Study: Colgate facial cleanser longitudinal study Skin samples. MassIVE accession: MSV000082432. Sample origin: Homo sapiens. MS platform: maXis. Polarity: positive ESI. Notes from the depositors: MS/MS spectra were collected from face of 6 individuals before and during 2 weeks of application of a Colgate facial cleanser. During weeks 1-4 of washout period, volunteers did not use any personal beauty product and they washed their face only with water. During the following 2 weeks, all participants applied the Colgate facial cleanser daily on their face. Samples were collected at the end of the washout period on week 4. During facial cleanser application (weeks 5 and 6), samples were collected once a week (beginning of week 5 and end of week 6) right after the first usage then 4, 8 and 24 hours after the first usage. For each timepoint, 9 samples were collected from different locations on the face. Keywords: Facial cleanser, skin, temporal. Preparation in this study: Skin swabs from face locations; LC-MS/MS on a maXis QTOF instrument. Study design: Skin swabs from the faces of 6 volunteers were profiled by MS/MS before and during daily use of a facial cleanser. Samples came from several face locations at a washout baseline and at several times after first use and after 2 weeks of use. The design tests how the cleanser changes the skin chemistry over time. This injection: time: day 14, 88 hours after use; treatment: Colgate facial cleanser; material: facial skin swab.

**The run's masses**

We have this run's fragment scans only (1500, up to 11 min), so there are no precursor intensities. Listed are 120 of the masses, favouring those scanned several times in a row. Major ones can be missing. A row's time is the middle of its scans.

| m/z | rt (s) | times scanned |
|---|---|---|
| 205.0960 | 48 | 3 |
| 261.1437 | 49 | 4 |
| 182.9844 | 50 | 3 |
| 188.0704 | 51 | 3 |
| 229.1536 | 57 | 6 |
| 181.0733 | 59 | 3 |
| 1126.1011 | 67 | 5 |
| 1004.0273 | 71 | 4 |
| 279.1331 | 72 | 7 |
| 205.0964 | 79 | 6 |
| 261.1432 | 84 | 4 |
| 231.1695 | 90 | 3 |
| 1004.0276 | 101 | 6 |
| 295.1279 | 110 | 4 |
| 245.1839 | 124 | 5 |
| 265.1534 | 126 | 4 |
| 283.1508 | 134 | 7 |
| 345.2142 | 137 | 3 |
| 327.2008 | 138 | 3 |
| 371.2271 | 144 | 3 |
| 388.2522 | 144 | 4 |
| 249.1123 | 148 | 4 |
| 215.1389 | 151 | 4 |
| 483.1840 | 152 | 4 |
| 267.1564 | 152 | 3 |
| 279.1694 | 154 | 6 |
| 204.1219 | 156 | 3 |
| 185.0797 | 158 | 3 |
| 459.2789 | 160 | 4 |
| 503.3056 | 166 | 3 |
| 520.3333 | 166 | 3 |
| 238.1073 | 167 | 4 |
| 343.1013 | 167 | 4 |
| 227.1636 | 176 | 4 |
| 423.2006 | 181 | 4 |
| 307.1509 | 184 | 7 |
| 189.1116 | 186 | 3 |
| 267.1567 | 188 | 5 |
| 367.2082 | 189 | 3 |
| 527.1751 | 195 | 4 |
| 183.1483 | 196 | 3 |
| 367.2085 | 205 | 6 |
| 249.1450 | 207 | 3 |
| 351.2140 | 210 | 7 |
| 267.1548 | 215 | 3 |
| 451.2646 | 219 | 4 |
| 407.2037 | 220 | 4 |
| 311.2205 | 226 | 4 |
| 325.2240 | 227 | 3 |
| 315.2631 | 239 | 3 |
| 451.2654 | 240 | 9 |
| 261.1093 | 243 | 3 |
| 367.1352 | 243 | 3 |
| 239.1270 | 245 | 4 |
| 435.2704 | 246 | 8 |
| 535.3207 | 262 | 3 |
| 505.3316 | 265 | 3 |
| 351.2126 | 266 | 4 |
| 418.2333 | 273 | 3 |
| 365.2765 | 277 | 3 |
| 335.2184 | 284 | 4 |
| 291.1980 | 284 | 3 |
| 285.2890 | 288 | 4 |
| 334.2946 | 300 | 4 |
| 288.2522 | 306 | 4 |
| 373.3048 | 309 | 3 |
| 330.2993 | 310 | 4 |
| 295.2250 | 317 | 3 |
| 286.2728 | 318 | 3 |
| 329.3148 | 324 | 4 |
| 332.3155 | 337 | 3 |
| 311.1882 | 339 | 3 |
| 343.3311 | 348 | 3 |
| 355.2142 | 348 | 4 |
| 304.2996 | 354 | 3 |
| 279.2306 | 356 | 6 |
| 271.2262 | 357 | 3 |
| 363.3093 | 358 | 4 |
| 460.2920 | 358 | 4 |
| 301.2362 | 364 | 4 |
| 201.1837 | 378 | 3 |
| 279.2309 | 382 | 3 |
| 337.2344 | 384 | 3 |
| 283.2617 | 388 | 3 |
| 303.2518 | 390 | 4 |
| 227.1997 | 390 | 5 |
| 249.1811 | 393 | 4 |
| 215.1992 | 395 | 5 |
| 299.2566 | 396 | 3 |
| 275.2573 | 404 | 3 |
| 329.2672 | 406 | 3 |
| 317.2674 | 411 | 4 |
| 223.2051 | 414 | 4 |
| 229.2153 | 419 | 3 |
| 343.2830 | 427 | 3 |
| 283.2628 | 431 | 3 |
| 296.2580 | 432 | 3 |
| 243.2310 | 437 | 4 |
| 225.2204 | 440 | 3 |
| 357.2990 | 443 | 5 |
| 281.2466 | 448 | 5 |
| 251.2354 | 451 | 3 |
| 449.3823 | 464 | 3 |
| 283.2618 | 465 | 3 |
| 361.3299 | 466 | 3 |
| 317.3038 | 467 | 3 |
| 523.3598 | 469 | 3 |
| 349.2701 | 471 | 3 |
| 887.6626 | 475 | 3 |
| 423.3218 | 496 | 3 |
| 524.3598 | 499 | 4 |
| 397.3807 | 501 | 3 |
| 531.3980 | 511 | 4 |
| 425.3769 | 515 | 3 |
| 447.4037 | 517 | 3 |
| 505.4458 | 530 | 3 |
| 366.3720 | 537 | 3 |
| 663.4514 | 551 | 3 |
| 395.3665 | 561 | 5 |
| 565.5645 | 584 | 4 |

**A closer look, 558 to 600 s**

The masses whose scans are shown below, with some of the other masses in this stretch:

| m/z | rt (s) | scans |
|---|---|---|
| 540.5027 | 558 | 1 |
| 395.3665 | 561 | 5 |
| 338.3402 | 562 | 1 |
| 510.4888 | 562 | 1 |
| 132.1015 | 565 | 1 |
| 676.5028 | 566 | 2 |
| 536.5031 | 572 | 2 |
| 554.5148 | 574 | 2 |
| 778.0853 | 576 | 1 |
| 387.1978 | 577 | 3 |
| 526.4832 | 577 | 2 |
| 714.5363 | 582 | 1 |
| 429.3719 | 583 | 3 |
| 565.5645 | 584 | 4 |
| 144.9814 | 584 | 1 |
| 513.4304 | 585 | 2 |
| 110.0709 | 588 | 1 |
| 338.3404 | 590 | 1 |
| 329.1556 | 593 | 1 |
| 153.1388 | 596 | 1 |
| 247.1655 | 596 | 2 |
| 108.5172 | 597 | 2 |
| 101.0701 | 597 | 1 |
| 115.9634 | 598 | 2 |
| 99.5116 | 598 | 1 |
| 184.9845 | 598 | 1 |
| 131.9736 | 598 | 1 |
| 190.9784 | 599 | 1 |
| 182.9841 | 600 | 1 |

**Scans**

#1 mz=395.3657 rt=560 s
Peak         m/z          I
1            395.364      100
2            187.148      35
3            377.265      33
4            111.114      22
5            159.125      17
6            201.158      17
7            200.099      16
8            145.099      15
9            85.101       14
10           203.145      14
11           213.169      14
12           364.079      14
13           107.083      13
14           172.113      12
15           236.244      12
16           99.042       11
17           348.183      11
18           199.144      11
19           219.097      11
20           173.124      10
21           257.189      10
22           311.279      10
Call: Ion formula probably C29H47+. This scan alone may not settle the call. Much of the strong signal is not assigned to this ion.

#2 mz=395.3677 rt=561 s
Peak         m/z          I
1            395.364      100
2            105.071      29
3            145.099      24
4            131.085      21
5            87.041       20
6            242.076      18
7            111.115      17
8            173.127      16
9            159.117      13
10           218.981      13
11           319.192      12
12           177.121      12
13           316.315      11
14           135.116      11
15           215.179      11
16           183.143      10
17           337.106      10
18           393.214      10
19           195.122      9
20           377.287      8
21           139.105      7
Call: Ion formula probably C29H47+. This scan alone may not settle the call.

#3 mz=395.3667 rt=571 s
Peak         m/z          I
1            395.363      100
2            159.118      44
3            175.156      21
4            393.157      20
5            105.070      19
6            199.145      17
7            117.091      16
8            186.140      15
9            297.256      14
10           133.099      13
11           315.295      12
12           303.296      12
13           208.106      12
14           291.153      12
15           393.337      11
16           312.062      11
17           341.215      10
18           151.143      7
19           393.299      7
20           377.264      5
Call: Fragments with one fitting formula: 159.118 C12H15+, 105.070 C8H9+.

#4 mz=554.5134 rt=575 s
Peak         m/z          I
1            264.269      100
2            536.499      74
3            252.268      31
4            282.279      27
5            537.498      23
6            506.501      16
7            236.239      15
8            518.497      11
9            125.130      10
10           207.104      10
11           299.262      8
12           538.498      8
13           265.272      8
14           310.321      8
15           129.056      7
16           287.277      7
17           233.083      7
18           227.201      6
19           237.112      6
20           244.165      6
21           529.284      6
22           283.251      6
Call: C34H68NO4+; most likely C34H67NO4 as [M+H]+. No structure assigned. (p = 0.99).
Peaks: 536.499 C34H66NO3+ (H2O lost); 518.497 C34H64NO2+ (2 H2O lost); 282.279 C18H36NO+; 264.269 C18H34N+; 252.268 C17H34N+; 236.239 C16H30N+; 227.201 C14H27O2+

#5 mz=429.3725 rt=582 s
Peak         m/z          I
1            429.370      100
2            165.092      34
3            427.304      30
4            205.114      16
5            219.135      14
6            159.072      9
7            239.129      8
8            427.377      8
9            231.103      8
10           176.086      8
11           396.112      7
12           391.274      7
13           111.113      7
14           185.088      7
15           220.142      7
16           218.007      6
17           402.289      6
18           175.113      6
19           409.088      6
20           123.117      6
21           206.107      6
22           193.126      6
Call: Ion formula probably C29H49O2+.

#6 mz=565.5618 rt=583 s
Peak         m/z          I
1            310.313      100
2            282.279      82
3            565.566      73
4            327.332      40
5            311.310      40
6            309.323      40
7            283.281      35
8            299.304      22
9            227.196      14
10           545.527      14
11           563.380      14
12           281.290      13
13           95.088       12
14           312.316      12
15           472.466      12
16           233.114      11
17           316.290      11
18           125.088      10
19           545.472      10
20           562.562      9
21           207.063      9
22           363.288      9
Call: Tentatively N-[2-(hexadecanoylamino)ethyl]octadecanamide, CCCCCCCCCCCCCCCCCC(=O)NCCNC(=O)CCCCCCCCCCCCCCC or a related isomer (C36H72N2O2, [M+H]+). This scan alone may not settle the call. (p = 0.69).
Peaks: 565.566 C36H73N2O2+ precursor; 310.313 C20H40NO+; 309.323 C20H41N2+; 299.304 C18H39N2O+; 282.279 C18H36NO+

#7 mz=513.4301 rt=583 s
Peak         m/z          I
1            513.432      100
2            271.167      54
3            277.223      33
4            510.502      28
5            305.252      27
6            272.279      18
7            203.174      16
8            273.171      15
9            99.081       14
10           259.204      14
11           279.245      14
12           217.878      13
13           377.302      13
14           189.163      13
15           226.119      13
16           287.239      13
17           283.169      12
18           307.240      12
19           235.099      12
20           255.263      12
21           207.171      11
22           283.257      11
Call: Ion formula probably C32H58NaO3+. Another ion of the same compound would help confirm this. Much of the strong signal is not assigned to this ion.

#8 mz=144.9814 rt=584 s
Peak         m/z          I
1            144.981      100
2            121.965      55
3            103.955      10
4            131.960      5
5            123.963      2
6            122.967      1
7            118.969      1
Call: Likely inorganic or metal-containing ion. (p = 0.80)

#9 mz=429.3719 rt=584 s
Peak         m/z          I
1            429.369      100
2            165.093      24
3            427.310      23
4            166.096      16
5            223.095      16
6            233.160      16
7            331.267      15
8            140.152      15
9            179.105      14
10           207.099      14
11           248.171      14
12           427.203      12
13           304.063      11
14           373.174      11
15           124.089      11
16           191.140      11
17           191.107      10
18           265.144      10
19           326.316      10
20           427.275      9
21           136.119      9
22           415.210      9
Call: Ion formula C29H49O2+; adduct and structure open. This scan alone may not settle the call.

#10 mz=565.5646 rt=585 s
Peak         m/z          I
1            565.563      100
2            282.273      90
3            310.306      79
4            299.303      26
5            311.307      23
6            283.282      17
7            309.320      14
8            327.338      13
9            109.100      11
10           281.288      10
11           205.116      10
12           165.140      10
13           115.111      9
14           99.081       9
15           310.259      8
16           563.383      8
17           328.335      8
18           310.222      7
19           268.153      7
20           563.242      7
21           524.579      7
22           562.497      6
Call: Ion formula C36H73N2O2+; adduct and structure open. This scan alone may not settle the call. Much of the strong signal is not assigned to this ion.

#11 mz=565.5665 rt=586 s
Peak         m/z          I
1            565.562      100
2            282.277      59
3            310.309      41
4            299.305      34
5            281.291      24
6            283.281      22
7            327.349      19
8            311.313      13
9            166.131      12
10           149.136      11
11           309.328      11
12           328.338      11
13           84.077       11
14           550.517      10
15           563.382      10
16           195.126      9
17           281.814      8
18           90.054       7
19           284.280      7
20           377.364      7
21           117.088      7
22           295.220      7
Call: Tentatively N-[2-(hexadecanoylamino)ethyl]octadecanamide, CCCCCCCCCCCCCCCCCC(=O)NCCNC(=O)CCCCCCCCCCCCCCC or a related isomer (C36H72N2O2, [M+H]+). This scan alone may not settle the call. (p = 0.69).
Peaks: 565.562 C36H73N2O2+ precursor; 310.309 C20H40NO+; 309.328 C20H41N2+; 299.305 C18H39N2O+; 282.277 C18H36NO+; 90.054 C3H8NO2+

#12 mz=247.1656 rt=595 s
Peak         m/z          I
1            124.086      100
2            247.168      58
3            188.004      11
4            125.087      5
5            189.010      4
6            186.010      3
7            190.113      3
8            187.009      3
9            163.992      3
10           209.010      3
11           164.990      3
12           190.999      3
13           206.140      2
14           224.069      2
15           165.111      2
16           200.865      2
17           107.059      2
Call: Ion formula probably C12H19N6+. This scan alone may not settle the call. (p = 0.90).
Peaks: 247.168 C12H19N6+ precursor; 124.086 C6H10N3+

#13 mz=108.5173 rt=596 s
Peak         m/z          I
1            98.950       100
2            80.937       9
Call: Likely inorganic or metal-containing ion. This scan alone may not settle the call. (p = 0.76)

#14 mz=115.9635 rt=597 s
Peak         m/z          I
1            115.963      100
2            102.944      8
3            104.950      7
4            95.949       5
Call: Likely inorganic or metal-containing ion. This scan alone may not settle the call. (p = 0.77)

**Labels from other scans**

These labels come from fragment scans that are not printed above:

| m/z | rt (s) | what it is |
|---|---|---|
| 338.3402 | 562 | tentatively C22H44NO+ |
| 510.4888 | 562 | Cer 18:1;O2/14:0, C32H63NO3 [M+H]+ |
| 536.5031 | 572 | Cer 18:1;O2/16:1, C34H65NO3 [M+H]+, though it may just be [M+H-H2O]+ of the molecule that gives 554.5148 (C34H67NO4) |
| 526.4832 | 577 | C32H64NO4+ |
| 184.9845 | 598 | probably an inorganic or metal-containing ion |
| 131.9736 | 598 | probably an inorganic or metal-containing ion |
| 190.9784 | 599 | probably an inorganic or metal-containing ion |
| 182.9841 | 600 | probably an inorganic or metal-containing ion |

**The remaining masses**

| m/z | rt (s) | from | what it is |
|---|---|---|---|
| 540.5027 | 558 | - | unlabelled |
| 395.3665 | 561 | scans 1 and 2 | tentatively C29H47+ (the spectrum may be mixed) |
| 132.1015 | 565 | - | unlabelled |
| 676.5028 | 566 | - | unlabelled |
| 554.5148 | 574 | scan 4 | probably C34H67NO4 [M+H]+ |
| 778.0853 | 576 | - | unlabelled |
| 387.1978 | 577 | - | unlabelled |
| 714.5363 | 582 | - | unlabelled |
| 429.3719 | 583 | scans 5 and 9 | tentatively C29H49O2+ |
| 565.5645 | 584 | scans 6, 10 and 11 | tentatively N-[2-(hexadecanoylamino)ethyl]octadecanamide or an isomer, C36H72N2O2 [M+H]+, usually a lab contaminant |
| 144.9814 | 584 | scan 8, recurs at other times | probably an inorganic or metal-containing ion (perhaps background, or a peak's tail) |
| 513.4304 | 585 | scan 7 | tentatively C32H58NaO3+ (the spectrum may be mixed) |
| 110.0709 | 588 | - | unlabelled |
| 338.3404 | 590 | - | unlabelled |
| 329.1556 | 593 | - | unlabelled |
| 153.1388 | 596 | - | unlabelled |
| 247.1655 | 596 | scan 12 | tentatively C12H19N6+ |
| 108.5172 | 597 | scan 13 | probably an inorganic or metal-containing ion |
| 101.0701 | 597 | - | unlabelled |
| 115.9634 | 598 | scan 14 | probably an inorganic or metal-containing ion |
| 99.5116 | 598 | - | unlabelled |